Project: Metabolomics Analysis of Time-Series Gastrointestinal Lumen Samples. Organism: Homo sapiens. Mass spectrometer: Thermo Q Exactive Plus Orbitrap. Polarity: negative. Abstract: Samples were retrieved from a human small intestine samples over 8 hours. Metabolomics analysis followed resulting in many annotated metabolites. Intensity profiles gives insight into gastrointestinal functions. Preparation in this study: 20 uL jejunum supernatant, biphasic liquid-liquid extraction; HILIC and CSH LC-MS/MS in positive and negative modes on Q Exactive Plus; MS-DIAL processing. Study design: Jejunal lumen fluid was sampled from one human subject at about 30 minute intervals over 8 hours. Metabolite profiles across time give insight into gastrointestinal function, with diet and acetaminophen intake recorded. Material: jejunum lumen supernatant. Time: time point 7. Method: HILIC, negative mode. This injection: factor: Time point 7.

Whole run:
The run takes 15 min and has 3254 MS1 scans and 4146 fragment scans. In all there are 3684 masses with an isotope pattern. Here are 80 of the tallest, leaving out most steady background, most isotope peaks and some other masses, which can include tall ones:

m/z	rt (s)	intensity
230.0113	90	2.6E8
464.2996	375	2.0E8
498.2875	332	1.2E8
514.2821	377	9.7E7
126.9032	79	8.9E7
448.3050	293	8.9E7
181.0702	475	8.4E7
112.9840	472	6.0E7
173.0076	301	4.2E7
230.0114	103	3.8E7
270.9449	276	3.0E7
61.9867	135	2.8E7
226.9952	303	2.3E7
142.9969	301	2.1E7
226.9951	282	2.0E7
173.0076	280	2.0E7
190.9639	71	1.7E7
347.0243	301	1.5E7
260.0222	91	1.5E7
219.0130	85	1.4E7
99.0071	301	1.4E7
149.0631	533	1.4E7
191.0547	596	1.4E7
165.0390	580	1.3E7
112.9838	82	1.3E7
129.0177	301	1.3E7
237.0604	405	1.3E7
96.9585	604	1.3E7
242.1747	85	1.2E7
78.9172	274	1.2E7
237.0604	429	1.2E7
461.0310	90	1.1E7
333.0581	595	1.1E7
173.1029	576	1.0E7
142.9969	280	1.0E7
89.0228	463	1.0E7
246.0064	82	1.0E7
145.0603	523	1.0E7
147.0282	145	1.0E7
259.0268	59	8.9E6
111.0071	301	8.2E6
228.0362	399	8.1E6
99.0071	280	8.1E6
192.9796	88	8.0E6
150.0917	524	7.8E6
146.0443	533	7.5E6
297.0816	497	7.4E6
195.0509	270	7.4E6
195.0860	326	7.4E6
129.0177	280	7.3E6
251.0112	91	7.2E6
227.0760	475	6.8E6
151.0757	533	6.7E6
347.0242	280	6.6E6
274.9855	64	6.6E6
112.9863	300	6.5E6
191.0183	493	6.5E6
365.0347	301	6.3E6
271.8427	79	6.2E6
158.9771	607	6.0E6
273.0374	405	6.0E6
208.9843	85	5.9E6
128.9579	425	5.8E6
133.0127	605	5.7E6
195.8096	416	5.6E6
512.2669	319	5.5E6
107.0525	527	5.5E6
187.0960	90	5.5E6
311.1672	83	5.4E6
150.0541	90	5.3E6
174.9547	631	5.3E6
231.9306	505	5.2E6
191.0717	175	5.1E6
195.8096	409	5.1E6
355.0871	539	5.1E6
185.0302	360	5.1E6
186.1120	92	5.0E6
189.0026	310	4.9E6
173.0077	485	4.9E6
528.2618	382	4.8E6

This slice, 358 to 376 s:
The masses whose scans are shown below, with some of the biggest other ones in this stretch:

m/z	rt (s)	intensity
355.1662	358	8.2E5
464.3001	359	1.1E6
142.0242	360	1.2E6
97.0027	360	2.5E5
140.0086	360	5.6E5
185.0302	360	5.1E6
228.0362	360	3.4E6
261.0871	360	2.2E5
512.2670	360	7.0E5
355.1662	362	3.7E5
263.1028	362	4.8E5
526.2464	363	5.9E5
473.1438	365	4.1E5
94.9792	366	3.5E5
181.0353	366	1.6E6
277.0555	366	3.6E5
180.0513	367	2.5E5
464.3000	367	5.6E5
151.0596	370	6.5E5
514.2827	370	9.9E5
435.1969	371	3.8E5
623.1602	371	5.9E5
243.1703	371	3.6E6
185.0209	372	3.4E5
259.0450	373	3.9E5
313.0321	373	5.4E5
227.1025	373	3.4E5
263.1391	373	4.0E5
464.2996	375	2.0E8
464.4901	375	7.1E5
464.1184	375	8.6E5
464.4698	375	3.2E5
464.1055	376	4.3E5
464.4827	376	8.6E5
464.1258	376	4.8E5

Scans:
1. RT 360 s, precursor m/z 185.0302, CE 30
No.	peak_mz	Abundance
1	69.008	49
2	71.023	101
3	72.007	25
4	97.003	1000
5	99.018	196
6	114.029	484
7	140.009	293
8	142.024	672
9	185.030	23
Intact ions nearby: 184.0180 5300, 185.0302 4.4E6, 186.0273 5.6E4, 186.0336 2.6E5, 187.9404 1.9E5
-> Tentative composition C5H5N4O4-. Estimated probability 0.80.
Peaks: 69.008 = C2HN2O- loss of C3H4N2O3; 71.023 = C2H3N2O- loss of C3H2N2O3; 97.003 = C3HN2O2- loss of C2H4N2O2; 99.018 = C3H3N2O2- loss of C2H2N2O2; 114.029 = C3H4N3O2- loss of C2HNO2; 140.009 = C4H2N3O3- loss of CH3NO; 142.024 = C4H4N3O3- loss of HNCO; 185.030 = precursor

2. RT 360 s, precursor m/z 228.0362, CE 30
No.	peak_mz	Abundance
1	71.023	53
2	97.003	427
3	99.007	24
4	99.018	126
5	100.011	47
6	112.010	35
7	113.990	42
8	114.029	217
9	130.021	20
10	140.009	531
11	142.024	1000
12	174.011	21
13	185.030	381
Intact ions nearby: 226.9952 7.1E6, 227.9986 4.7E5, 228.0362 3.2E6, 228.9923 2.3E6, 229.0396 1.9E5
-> Tentative composition C6H6N5O5-. Estimated probability 0.71.
Peaks: 71.023 = C2H3N2O- loss of C4H3N3O4; 97.003 = C3HN2O2- loss of C3H5N3O3; 99.018 = C3H3N2O2- loss of C3H3N3O3; 114.029 = C3H4N3O2- loss of C3H2N2O3; 140.009 = C4H2N3O3- loss of C2H4N2O2; 142.024 = C4H4N3O3- loss of C2H2N2O2; 185.030 = C5H5N4O4- loss of HNCO

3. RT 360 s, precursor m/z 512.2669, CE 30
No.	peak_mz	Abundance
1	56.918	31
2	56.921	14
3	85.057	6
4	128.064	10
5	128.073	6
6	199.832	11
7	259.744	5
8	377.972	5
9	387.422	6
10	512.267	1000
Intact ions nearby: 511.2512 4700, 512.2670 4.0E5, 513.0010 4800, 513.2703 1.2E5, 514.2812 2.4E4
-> Tentative composition C26H42NO7S-. This scan alone may not settle the call.

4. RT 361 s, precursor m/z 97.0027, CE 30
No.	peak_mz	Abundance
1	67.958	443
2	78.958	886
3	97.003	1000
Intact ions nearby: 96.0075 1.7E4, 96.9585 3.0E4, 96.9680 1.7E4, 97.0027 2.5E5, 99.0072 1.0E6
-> Appears at about the same time as scan 1, which has this ion among its fragments, so it may be a piece broken off in the ion source. From this scan alone: Tentative composition C3HN2O2-. Possibly formed in the source.

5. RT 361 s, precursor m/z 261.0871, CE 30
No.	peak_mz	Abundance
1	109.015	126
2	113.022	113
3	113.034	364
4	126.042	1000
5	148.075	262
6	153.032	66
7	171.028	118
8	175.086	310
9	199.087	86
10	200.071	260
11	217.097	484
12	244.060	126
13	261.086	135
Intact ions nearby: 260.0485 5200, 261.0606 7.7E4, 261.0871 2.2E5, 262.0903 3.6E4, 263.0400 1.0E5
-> Ion C13H13N2O4-, likely [M-H]- of C13H14N2O4; structure open. Estimated probability 0.86.
Peaks: 113.022 = C5H5O3- loss of C8H8N2O; 113.034 = C4H5N2O2- loss of C9H8O2; 148.075 = C9H10NO- loss of C4H3NO3; 175.086 = C10H11N2O- loss of C3H2O3; 199.087 = C12H11N2O- loss of CH2O3; 200.071 = C12H10NO2- loss of CH3NO2; 217.097 = C12H13N2O2- loss of CO2; 244.060 = C13H10NO4- loss of NH3; 261.086 = precursor
Structure candidates for C13H14N2O4 [M-H]-, most likely first: O=C(O)CC1NC(=O)C(Cc2ccccc2)NC1=O: 0.14; 2-(3-amino-2,5-dioxopyrrolidin-1-yl)-3-phenylpropanoic acid, NC1CC(=O)N(C(Cc2ccccc2)C(=O)O)C1=O: 0.14; 2-(3-benzyl-2,5-dioxopiperazin-1-yl)acetic acid, O=C(O)CN1CC(=O)NC(Cc2ccccc2)C1=O: 0.03; something else: 0.69

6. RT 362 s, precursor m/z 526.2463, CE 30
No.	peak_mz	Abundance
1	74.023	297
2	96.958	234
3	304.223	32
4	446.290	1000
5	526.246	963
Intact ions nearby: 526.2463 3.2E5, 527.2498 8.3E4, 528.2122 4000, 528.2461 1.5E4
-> Ion C26H40NO8S-, likely [M-H]- of C26H41NO8S; structure open. Estimated probability 0.95.
Peaks: 74.023 = C2H4NO2-; 96.958 = HO4S-; 446.290 = C26H40NO5- loss of SO3; 526.246 = precursor
Structure candidates for C26H41NO8S [M-H]-, most likely first: CC(CCC(=O)NCC(=O)O)C1CCC2C3C(=O)CC4CC(OS(=O)(=O)O)CCC4(C)C3CCC12C (in silico): 0.11; something else: 0.89

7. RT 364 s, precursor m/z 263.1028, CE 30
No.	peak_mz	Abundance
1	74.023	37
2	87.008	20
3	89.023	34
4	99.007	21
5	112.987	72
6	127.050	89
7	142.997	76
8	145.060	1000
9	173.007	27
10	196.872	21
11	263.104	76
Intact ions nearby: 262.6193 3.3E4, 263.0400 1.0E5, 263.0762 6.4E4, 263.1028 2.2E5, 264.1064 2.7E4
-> Likely Phenylacetylglutamine, NC(=O)CCC(NC(=O)Cc1ccccc1)C(=O)O (C13H16N2O4, [M-H]-). Estimated probability 0.79. Likely class: Carboxylic acids and derivatives.
Peaks: 112.987 = C4HO4- loss of C9H14N2; 127.050 = C5H7N2O2- loss of C8H8O2; 145.060 = C5H9N2O3- loss of C8H6O
Structure candidates for C13H16N2O4 [M-H]-, most likely first: Phenylacetylglutamine, NC(=O)CCC(NC(=O)Cc1ccccc1)C(=O)O: 0.79; something else: 0.21

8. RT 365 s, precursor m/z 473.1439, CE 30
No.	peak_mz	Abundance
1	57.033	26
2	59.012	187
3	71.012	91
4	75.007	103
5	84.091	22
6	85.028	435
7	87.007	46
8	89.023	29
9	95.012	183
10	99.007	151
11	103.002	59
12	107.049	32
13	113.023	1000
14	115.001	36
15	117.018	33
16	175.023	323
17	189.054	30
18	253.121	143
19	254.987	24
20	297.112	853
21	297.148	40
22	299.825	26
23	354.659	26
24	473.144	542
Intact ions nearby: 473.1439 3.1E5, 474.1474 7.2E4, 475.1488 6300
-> The ion is C24H25O10-. Estimated probability 0.99.
Peaks: 59.012 = C2H3O2-; 71.012 = C3H3O2-; 75.007 = C2H3O3-; 85.028 = C4H5O2-; 87.007 = C3H3O3-; 95.012 = C5H3O2-; 99.007 = C4H3O3-; 103.002 = C3H3O4-; 113.023 = C5H5O3-; 175.023 = C6H7O6-; 253.121 = C17H17O2-; 297.112 = C18H17O4- loss of C6H8O6; 473.144 = precursor

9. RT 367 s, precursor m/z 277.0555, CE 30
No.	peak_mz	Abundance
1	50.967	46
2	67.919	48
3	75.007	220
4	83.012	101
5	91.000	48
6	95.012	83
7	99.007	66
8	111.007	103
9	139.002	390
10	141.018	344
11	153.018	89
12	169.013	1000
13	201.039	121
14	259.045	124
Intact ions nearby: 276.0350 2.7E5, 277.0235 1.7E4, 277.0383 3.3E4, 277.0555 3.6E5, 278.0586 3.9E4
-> Tentative composition C10H13O9-. Estimated probability 0.84.
Peaks: 75.007 = C2H3O3-; 83.012 = C4H3O2- loss of C6H10O7; 95.012 = C5H3O2- loss of C5H10O7; 99.007 = C4H3O3- loss of C6H10O6; 111.007 = C5H3O3- loss of C5H10O6; 141.018 = C6H5O4- loss of C4H8O5; 153.018 = C7H5O4- loss of C3H8O5; 169.013 = C7H5O5- loss of C3H8O4; 201.039 = C8H9O6- loss of C2H4O3; 259.045 = C10H11O8- loss of H2O

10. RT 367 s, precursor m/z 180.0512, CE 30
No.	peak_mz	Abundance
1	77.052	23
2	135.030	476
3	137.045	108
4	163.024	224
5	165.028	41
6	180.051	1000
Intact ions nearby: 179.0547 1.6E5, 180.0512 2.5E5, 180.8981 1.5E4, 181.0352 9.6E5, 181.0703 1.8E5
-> Ion C6H6N5O2-, likely [M-H]- of C6H7N5O2; structure open. Estimated probability 0.99.
Peaks: 135.030 = C5H3N4O- loss of CH3NO; 137.045 = C5H5N4O- loss of HNCO; 180.051 = precursor
Structure candidates for C6H7N5O2 [M-H]-, most likely first: 2-imino-7-methyl-3H-purine-6,8-diol, Cn1c(=O)[nH]c2[nH]c(N)nc(=O)c21: 0.22; 2-amino-9-methyl-1,7-dihydropurine-6,8-dione, Cn1c(=O)[nH]c2c(=O)[nH]c(N)nc21: 0.19; 2-amino-3-methyl-7,9-dihydropurine-6,8-dione, Cn1c(N)nc(=O)c2[nH]c(=O)[nH]c21: 0.08; Cn1c(=O)[nH]c2c(N)[nH]c(=O)nc21: 0.08; 2-amino-4a,5,7,8-tetrahydropteridine-4,6-dione, NC1=NC(=O)C2NC(=O)CNC2=N1: 0.04; something else: 0.39

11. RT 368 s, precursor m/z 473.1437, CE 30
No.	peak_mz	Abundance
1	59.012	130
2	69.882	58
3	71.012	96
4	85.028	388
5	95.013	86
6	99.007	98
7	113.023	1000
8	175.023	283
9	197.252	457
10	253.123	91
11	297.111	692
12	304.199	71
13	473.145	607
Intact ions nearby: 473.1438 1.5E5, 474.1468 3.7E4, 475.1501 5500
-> The ion is C24H25O10-. Estimated probability 0.99.
Peaks: 59.012 = C2H3O2-; 71.012 = C3H3O2-; 85.028 = C4H5O2-; 95.013 = C5H3O2-; 99.007 = C4H3O3-; 113.023 = C5H5O3-; 175.023 = C6H7O6-; 253.123 = C17H17O2-; 297.111 = C18H17O4- loss of C6H8O6; 473.145 = precursor

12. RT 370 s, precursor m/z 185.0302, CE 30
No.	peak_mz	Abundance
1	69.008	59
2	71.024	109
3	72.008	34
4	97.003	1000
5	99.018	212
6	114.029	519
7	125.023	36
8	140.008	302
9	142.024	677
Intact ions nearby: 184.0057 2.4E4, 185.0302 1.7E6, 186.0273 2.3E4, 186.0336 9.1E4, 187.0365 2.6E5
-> Comes out with scan 2, which has this ion among its fragments, so it may be a piece formed before the scan. Without that clue: Tentative composition C5H5N4O4-. Estimated probability 0.80.
Peaks: 69.008 = C2HN2O- loss of C3H4N2O3; 71.024 = C2H3N2O- loss of C3H2N2O3; 97.003 = C3HN2O2- loss of C2H4N2O2; 99.018 = C3H3N2O2- loss of C2H2N2O2; 114.029 = C3H4N3O2- loss of C2HNO2; 140.008 = C4H2N3O3- loss of CH3NO; 142.024 = C4H4N3O3- loss of HNCO

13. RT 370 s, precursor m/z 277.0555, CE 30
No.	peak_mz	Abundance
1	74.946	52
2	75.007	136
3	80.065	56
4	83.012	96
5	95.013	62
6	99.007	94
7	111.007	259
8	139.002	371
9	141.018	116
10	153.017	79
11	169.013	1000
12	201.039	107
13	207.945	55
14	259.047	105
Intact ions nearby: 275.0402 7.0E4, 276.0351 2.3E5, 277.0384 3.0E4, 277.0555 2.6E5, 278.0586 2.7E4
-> Tentative composition C10H13O9-. Estimated probability 0.84.
Peaks: 75.007 = C2H3O3-; 83.012 = C4H3O2- loss of C6H10O7; 95.013 = C5H3O2- loss of C5H10O7; 99.007 = C4H3O3- loss of C6H10O6; 111.007 = C5H3O3- loss of C5H10O6; 141.018 = C6H5O4- loss of C4H8O5; 153.017 = C7H5O4- loss of C3H8O5; 169.013 = C7H5O5- loss of C3H8O4; 201.039 = C8H9O6- loss of C2H4O3

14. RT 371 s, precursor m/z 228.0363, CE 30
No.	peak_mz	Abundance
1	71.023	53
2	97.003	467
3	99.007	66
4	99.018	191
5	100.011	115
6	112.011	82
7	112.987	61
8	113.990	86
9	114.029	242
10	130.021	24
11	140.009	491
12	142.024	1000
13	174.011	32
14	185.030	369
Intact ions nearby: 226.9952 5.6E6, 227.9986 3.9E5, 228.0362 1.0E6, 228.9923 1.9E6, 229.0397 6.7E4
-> Tentative composition C6H6N5O5-. Estimated probability 0.71.
Peaks: 71.023 = C2H3N2O- loss of C4H3N3O4; 97.003 = C3HN2O2- loss of C3H5N3O3; 99.018 = C3H3N2O2- loss of C3H3N3O3; 114.029 = C3H4N3O2- loss of C3H2N2O3; 140.009 = C4H2N3O3- loss of C2H4N2O2; 142.024 = C4H4N3O3- loss of C2H2N2O2; 185.030 = C5H5N4O4- loss of HNCO

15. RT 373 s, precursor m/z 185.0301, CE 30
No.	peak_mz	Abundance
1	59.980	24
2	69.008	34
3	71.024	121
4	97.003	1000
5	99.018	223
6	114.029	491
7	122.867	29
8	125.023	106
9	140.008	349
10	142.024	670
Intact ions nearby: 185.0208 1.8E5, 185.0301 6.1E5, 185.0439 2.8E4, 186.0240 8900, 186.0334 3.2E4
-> This mass peaks at the same time as that of scan 2, whose fragments include this mass, so it may be a piece formed before the scan. From this scan alone: Tentative composition C5H5N4O4-. Estimated probability 0.80.
Peaks: 71.024 = C2H3N2O- loss of C3H2N2O3; 97.003 = C3HN2O2- loss of C2H4N2O2; 99.018 = C3H3N2O2- loss of C2H2N2O2; 114.029 = C3H4N3O2- loss of C2HNO2; 140.008 = C4H2N3O3- loss of CH3NO; 142.024 = C4H4N3O3- loss of HNCO

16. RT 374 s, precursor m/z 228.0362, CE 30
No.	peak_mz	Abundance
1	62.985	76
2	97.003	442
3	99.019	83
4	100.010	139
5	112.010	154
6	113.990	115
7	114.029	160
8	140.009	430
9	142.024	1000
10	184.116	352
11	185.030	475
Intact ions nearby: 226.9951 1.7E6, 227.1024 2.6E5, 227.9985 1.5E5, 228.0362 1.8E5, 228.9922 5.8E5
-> Tentative composition C6H6N5O5-. Estimated probability 0.71. The spectrum may be mixed.
Peaks: 97.003 = C3HN2O2- loss of C3H5N3O3; 99.019 = C3H3N2O2- loss of C3H3N3O3; 114.029 = C3H4N3O2- loss of C3H2N2O3; 140.009 = C4H2N3O3- loss of C2H4N2O2; 142.024 = C4H4N3O3- loss of C2H2N2O2; 185.030 = C5H5N4O4- loss of HNCO

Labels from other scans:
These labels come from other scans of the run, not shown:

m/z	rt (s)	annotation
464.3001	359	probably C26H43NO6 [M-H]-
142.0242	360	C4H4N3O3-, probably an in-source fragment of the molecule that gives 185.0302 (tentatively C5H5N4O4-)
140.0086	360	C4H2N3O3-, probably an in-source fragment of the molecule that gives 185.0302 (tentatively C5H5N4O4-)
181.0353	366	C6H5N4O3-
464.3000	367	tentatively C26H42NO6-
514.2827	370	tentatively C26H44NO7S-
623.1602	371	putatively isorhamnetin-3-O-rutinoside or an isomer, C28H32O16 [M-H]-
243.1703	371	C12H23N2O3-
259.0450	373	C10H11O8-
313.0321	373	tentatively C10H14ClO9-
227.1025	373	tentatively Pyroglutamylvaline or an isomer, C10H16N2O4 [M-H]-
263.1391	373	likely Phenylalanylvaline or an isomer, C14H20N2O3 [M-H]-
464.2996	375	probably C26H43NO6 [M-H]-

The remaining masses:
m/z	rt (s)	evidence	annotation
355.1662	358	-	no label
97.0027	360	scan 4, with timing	C3HN2O2-, probably an in-source fragment of the molecule that gives 185.0302 (tentatively C5H5N4O4-)
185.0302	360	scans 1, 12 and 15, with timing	C5H5N4O4-, probably an in-source fragment of the molecule that gives 228.0362 (tentatively C6H6N5O5-)
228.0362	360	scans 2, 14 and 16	tentatively C6H6N5O5-
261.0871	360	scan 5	probably C13H14N2O4 [M-H]-
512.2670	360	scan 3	tentatively C26H42NO7S-
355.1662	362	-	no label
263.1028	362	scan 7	likely Phenylacetylglutamine, C13H16N2O4 [M-H]-
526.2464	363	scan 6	probably C26H41NO8S [M-H]-
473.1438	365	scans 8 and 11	C24H25O10-
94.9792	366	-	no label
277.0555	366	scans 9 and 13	tentatively C10H13O9-
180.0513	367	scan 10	probably C6H7N5O2 [M-H]-
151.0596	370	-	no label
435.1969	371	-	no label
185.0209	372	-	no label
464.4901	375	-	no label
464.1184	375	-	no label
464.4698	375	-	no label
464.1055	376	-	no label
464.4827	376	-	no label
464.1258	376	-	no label